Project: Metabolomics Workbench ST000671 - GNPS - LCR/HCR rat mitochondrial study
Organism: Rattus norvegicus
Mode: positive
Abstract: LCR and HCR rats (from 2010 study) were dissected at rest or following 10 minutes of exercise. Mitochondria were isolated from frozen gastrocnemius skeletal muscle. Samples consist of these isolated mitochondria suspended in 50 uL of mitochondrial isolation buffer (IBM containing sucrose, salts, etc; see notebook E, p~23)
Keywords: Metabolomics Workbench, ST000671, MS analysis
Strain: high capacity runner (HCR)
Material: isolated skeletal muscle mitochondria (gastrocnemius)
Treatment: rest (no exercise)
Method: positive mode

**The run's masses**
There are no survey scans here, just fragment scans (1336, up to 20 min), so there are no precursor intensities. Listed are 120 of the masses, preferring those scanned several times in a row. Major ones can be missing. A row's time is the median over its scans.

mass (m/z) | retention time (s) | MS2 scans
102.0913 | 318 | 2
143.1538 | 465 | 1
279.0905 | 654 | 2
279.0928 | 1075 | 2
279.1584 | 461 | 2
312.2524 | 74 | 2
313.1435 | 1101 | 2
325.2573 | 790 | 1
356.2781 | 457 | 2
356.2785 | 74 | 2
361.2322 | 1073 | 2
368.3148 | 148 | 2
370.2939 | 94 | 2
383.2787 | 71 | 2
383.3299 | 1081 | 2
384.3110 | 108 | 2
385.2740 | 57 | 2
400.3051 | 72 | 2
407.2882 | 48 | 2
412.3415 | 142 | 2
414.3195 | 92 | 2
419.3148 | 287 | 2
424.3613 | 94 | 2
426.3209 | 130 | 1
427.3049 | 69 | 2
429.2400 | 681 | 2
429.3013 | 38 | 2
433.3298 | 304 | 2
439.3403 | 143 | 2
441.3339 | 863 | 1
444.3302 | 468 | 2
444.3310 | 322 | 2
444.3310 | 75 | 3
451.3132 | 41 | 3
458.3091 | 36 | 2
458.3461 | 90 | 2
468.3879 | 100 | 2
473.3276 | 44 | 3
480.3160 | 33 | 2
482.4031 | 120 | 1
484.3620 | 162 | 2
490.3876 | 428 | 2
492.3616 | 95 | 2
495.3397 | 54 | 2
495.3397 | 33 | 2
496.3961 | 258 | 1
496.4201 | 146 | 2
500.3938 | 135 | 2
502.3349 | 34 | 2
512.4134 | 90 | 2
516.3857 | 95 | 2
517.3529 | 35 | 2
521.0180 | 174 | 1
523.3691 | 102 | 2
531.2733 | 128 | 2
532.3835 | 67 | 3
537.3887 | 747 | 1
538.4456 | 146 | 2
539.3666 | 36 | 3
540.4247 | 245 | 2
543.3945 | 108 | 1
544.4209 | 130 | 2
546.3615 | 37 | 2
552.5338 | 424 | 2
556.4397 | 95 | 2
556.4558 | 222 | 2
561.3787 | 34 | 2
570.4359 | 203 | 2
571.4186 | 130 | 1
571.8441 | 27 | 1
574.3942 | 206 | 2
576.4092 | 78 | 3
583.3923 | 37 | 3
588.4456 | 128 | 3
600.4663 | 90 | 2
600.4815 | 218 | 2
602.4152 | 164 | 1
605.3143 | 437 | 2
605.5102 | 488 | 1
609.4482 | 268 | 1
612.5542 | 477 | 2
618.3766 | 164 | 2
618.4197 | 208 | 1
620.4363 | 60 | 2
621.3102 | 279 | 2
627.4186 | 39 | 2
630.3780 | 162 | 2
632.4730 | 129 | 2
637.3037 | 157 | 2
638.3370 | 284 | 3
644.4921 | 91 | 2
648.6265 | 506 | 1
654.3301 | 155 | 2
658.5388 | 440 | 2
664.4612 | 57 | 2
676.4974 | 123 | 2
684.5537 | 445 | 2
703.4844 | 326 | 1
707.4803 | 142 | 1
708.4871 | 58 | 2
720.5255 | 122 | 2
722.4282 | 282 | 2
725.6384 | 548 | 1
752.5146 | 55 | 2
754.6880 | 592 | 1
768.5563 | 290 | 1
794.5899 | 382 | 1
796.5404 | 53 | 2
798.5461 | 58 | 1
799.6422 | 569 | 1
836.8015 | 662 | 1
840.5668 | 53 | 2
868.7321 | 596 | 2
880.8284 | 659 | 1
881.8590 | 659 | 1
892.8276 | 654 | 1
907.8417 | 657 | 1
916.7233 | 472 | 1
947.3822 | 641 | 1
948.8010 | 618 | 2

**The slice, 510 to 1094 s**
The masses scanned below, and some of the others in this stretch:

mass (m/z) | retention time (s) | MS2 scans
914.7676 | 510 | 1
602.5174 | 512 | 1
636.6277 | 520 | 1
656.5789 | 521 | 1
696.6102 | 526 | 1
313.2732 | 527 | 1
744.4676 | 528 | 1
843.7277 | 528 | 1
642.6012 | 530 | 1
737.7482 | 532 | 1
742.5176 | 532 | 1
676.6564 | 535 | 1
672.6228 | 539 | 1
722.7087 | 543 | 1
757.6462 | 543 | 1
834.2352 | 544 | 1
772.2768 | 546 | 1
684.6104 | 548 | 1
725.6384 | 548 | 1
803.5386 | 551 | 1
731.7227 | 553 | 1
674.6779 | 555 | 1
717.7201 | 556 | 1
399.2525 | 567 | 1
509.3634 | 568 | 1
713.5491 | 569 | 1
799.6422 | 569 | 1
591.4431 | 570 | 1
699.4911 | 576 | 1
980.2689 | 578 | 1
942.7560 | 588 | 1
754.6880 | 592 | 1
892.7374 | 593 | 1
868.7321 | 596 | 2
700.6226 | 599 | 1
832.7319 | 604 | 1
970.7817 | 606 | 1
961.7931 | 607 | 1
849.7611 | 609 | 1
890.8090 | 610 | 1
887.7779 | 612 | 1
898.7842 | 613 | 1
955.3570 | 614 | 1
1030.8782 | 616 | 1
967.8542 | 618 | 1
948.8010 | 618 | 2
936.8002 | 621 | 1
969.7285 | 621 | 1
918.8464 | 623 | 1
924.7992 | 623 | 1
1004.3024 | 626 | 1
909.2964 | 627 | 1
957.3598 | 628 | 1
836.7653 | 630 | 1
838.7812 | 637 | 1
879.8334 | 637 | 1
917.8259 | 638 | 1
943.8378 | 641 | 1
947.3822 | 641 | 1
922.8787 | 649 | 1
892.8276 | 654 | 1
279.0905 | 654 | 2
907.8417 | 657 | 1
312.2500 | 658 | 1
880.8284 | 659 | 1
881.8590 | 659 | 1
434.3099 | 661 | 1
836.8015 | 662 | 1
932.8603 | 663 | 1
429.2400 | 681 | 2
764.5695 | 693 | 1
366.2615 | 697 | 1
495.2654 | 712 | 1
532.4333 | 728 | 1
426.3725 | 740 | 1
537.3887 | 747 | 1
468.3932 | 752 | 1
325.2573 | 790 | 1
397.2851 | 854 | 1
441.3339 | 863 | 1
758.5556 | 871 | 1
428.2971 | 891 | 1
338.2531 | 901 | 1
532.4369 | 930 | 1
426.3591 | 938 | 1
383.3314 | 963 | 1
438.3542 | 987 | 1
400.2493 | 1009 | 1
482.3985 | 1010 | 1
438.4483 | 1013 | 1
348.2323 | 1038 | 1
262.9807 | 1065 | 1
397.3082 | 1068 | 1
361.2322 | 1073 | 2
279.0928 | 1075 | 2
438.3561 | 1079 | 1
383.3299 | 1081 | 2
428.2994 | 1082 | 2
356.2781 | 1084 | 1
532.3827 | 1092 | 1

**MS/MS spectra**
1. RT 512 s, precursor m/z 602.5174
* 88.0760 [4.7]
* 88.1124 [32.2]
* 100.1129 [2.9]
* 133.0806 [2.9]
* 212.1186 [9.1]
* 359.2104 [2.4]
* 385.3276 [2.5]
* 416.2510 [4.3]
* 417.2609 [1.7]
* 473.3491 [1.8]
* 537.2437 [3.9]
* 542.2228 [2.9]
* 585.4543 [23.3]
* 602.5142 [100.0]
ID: Low-mass fragments fit 100.1129 C6H14N+, 88.1124 C5H14N+, 88.0760 C4H10NO+.

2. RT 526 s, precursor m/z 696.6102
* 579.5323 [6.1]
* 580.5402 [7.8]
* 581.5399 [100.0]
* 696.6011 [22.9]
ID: Likely formula C42H81NO6 ([M+H]+, ion C42H82NO6+). Likely class: Glycerolipids.
Annotated peaks:
579.5323 C37H71O4+

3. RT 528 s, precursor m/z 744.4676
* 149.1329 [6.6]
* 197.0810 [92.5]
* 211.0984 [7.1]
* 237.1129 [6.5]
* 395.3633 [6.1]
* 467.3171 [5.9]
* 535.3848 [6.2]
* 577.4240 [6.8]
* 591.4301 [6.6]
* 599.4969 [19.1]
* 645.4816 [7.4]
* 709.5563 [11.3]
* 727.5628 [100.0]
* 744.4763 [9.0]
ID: Low-mass fragments fit 149.1329 C11H17+.

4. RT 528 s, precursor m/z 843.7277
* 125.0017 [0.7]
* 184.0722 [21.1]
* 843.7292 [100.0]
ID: The ion is C49H100N2O6P+. A better scan would help confirm this.

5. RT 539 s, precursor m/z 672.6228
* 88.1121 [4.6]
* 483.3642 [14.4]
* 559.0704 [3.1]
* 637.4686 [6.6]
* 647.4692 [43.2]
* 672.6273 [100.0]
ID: Ion formula probably C42H83NNaO3+. Another ion of the same compound would help confirm this.

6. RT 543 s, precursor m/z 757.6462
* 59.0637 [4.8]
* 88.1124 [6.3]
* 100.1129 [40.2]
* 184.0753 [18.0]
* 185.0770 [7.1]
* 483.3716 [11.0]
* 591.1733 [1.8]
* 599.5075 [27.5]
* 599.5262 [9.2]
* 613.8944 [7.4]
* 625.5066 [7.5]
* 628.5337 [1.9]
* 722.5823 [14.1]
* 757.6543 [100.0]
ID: Low-mass fragments fit 100.1129 C6H14N+, 88.1124 C5H14N+.

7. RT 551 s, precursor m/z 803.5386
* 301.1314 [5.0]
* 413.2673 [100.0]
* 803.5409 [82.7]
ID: Ion formula probably C48H76NaO8+. A better scan would help confirm this.

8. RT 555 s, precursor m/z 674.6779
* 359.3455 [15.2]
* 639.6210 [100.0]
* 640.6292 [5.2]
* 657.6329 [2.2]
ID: Reads as inorganic or metal-containing ion.

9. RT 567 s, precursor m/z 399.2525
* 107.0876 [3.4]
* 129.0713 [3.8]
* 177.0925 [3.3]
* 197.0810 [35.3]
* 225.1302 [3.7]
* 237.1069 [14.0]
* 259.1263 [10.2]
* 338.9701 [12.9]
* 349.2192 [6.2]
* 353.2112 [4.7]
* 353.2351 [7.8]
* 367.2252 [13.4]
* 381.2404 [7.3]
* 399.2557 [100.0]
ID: Mass differences fit C2H6O to 353.2112.

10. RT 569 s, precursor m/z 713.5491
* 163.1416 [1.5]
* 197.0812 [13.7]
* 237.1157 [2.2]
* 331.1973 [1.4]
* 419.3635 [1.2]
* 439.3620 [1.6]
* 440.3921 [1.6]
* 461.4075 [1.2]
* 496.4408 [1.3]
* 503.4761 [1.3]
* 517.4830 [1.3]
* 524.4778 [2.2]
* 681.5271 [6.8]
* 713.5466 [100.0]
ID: Mass differences fit CH4O to 681.5271.

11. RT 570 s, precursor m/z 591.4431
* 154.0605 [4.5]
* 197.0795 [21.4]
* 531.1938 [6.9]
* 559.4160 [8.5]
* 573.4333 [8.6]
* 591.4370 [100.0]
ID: Mass differences fit H2O to 573.4333. Low-mass fragments fit 154.0605 C6H8N3O2+.

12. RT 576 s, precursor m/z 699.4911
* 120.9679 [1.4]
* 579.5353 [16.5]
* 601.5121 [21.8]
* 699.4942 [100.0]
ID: The ion is C37H73NaO8P+.

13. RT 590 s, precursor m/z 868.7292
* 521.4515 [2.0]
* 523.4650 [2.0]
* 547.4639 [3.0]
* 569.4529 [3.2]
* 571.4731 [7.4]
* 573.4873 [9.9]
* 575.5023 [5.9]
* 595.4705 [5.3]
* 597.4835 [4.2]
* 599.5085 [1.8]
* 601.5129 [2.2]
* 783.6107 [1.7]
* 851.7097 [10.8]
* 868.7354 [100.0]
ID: Ion formula probably C55H96NO6+. What was isolated is the M+2 isotope of that ion.

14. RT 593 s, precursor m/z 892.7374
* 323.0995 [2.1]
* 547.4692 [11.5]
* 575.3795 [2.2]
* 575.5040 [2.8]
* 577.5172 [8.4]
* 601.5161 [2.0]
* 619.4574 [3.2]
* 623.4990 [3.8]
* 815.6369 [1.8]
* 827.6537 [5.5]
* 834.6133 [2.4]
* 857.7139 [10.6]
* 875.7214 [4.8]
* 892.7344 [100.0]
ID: The ion is C57H98NO6+.

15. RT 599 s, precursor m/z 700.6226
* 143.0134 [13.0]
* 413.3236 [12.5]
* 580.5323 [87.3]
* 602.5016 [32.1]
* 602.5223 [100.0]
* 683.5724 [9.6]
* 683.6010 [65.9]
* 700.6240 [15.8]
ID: Ion formula probably C42H86NO4S+. A better scan would help confirm this.

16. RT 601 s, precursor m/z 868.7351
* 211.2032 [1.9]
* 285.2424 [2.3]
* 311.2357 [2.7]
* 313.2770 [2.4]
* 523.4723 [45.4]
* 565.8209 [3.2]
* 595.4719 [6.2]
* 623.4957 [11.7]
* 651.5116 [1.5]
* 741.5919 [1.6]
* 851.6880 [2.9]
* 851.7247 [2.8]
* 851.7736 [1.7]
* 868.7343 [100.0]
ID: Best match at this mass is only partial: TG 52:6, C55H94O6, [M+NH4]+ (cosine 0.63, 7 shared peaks).

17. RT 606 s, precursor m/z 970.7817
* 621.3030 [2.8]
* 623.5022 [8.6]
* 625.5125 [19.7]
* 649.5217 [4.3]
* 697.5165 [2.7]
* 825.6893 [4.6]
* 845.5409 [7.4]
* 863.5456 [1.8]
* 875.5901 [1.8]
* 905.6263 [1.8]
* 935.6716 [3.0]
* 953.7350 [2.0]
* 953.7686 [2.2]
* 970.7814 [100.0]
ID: The ion is C63H104NO6+.

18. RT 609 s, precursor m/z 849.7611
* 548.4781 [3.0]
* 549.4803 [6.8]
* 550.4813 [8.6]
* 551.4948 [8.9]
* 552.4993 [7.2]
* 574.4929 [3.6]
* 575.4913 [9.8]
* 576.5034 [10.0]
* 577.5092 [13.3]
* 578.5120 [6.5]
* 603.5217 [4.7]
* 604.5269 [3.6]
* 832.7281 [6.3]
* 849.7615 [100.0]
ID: Ion formula probably C52H101N2O6+. Another ion of the same compound would help confirm this.
Annotated peaks:
550.4813 C34H64NO4+
552.4993 C34H66NO4+
575.4913 C36H65NO4+•
577.5092 C36H67NO4+•
603.5217 C38H69NO4+•
849.7615 C52H101N2O6+ (precursor)

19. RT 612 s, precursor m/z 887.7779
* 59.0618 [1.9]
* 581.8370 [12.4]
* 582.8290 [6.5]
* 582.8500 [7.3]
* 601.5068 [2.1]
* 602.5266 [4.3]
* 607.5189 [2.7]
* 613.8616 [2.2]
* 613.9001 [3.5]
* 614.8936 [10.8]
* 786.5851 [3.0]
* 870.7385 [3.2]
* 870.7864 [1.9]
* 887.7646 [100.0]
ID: Ion formula probably C55H103N2O6+. Another ion of the same compound would help confirm this.

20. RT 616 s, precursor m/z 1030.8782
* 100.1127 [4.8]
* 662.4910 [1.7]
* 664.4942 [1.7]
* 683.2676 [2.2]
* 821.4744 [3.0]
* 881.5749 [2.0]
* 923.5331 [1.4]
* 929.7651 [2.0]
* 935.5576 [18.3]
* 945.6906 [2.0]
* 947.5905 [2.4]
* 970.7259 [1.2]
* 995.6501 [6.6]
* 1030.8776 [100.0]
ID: Ion formula probably C67H116NO6+.

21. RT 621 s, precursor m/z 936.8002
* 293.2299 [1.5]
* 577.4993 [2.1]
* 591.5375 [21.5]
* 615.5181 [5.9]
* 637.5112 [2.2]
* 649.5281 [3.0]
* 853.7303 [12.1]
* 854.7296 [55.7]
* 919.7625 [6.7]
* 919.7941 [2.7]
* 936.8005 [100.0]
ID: The ion is C60H106NO6+. A better scan would help confirm this.

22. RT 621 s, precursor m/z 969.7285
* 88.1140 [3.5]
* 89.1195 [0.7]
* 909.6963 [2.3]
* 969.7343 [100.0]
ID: The ion is C61H102KO6+. Another ion of the same compound would help confirm this.

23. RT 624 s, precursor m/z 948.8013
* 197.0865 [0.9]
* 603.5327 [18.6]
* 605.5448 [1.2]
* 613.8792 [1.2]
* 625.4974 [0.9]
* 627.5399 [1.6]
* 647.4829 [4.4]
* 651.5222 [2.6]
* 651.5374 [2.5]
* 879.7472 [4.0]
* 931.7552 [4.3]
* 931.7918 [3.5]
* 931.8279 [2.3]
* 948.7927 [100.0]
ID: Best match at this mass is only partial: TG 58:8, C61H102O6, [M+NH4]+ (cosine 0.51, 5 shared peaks).

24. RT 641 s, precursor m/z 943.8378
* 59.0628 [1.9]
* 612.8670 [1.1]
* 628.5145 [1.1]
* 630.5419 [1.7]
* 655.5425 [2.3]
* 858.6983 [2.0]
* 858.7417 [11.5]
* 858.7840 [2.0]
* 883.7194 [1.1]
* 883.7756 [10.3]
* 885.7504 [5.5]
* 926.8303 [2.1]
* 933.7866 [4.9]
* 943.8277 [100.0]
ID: Ion formula probably C59H111N2O6+. Another ion of the same compound would help confirm this.

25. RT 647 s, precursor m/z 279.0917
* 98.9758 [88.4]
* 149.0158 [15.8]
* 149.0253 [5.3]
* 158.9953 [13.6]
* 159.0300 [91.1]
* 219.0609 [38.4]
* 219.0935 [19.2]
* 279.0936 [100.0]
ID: Reads as metal adduct ion.

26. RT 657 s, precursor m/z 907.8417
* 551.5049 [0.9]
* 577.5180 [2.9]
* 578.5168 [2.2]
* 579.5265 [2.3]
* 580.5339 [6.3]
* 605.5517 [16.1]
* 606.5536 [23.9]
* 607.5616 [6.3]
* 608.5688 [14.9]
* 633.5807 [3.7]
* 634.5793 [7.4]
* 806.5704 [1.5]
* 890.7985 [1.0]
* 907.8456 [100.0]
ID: Ion formula probably C56H111N2O6+. Another ion of the same compound would help confirm this.

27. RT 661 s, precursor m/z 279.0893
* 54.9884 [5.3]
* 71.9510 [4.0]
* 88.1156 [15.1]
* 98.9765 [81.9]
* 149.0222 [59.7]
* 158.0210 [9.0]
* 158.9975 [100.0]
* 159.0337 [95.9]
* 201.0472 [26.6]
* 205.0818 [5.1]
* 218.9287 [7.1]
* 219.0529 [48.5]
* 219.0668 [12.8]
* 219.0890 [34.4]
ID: Reads as metal adduct ion.

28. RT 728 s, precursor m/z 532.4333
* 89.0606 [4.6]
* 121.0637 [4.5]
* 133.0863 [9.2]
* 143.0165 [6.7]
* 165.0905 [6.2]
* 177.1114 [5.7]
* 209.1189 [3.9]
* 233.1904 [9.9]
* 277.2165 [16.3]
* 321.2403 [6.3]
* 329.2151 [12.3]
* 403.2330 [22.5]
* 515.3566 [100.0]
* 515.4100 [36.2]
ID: Mass differences fit NH3 to 515.4100. Low-mass fragments fit 133.0863 C6H13O3+.

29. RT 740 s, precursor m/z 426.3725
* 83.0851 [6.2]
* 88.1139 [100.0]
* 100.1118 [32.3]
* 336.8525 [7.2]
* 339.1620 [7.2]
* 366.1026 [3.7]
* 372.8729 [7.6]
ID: Low-mass fragments fit 100.1118 C6H14N+, 83.0851 C6H11+.

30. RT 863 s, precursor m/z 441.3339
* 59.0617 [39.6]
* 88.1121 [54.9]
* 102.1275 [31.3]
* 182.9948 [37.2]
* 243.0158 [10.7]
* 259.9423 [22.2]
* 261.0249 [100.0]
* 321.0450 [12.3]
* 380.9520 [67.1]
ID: Low-mass fragments fit 102.1275 C6H16N+, 88.1121 C5H14N+.

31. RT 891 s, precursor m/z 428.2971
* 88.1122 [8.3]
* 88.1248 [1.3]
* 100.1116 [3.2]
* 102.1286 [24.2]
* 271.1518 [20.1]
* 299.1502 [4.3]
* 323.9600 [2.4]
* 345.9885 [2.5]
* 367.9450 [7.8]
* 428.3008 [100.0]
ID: Ranked ion formulas (unconfirmed): C27H42NOS+, score 0.16. Low-mass fragments fit 102.1286 C6H16N+, 100.1116 C6H14N+, 88.1122 C5H14N+.

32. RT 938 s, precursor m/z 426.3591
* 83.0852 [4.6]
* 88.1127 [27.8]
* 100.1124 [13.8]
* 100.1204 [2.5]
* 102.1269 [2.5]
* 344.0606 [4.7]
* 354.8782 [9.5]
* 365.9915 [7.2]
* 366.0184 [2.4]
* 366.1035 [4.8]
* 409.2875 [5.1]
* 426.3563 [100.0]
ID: Low-mass fragments fit 100.1124 C6H14N+, 88.1127 C5H14N+, 83.0852 C6H11+.

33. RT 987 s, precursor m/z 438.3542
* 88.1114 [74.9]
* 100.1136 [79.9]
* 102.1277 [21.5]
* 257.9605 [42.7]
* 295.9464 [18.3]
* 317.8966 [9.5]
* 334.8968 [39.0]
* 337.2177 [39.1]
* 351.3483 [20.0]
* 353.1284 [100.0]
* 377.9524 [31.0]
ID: Low-mass fragments fit 102.1277 C6H16N+, 88.1114 C5H14N+.

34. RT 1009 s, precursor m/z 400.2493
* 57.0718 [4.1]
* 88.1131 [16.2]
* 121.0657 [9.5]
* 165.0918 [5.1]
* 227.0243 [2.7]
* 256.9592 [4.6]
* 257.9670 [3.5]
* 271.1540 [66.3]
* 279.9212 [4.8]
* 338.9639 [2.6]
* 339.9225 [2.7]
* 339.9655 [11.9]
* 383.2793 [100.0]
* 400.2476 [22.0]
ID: Low-mass fragments fit 165.0918 C10H13O2+, 121.0657 C8H9O+, 88.1131 C5H14N+.

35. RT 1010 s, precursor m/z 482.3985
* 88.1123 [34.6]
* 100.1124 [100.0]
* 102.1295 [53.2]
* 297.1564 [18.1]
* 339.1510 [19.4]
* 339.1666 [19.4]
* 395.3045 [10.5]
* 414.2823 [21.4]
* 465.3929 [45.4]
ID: Low-mass fragments fit 100.1124 C6H14N+, 88.1123 C5H14N+.

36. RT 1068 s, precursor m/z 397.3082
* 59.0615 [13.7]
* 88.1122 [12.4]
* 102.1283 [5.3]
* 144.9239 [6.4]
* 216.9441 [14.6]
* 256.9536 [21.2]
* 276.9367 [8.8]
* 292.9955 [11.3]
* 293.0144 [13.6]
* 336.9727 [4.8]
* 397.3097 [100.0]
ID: Low-mass fragments fit 102.1283 C6H16N+, 88.1122 C5H14N+.

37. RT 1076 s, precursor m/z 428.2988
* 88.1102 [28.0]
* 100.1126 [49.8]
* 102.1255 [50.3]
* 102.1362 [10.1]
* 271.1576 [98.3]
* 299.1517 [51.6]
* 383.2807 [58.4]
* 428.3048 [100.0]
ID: Mass differences fit CH3NO to 383.2807. Low-mass fragments fit 100.1126 C6H14N+.

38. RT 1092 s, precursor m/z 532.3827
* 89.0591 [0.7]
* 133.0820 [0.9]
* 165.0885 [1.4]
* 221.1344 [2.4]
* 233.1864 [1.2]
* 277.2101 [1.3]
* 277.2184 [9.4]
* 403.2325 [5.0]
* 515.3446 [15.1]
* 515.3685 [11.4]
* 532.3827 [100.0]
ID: The ion is C28H54NO8+. A better scan would help confirm this.

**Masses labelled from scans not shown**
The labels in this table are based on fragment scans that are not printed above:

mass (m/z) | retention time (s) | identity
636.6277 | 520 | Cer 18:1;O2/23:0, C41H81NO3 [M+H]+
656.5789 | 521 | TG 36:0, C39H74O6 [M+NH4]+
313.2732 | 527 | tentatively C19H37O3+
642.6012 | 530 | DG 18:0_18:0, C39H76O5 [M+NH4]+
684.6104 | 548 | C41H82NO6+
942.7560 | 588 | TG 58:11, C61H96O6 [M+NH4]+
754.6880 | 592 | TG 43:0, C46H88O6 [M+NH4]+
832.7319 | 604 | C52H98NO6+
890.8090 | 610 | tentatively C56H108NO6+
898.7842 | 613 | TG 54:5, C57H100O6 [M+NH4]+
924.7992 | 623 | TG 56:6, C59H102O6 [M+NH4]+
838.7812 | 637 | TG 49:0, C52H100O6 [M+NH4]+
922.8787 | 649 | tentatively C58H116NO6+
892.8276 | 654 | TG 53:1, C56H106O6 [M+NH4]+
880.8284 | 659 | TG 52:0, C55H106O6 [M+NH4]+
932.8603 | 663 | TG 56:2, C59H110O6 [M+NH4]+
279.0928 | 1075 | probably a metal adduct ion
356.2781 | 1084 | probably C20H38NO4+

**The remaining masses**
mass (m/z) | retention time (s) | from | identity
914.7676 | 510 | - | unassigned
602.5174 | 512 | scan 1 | unassigned
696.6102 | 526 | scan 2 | probably C42H81NO6 [M+H]+
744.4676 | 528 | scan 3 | unassigned
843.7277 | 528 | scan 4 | probably C49H100N2O6P+
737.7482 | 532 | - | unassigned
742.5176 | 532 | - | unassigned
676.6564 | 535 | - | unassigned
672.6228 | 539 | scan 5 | tentatively C42H83NNaO3+
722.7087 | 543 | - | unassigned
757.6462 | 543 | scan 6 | unassigned
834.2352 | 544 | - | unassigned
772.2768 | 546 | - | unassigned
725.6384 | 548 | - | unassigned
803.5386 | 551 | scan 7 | tentatively C48H76NaO8+
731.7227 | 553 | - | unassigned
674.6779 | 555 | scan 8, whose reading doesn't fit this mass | unassigned
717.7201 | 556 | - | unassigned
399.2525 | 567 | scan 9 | unassigned
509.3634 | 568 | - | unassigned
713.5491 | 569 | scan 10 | unassigned
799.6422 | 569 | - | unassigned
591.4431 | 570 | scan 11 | unassigned
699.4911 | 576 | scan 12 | probably C37H73NaO8P+
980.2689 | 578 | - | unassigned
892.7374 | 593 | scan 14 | probably C57H98NO6+
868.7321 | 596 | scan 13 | perhaps an isotope peak of C55H96NO6+
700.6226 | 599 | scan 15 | tentatively C42H86NO4S+
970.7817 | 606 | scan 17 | probably C63H104NO6+
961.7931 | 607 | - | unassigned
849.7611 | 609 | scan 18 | tentatively C52H101N2O6+
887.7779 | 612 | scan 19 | tentatively C55H103N2O6+
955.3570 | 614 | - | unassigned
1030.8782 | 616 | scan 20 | tentatively C67H116NO6+
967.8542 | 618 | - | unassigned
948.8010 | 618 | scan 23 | unassigned
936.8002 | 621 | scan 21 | probably C60H106NO6+
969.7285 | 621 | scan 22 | probably C61H102KO6+
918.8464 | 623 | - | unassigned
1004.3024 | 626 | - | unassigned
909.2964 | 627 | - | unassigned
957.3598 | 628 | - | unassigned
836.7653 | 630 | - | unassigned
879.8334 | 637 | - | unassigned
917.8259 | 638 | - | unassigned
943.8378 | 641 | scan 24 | tentatively C59H111N2O6+
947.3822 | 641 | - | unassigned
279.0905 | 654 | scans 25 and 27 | probably a metal adduct ion
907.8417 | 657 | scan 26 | tentatively C56H111N2O6+
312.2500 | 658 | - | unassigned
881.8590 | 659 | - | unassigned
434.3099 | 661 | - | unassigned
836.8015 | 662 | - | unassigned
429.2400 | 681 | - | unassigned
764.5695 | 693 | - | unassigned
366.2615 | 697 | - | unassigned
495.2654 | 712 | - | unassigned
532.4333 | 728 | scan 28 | unassigned
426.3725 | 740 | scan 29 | unassigned
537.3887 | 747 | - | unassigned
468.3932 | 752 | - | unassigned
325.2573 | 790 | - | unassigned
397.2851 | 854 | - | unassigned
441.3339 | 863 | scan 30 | unassigned
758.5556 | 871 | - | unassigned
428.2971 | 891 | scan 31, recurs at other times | unassigned (perhaps background, or a peak's tail)
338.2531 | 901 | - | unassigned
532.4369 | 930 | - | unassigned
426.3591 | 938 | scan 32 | unassigned
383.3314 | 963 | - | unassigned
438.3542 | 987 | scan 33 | unassigned
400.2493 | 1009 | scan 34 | unassigned
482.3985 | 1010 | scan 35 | unassigned
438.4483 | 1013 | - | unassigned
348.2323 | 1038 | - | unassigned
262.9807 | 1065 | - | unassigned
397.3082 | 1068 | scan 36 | unassigned
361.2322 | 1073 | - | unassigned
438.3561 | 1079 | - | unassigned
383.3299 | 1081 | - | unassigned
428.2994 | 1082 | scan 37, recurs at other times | unassigned (perhaps background, or a peak's tail)
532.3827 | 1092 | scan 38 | probably C28H54NO8+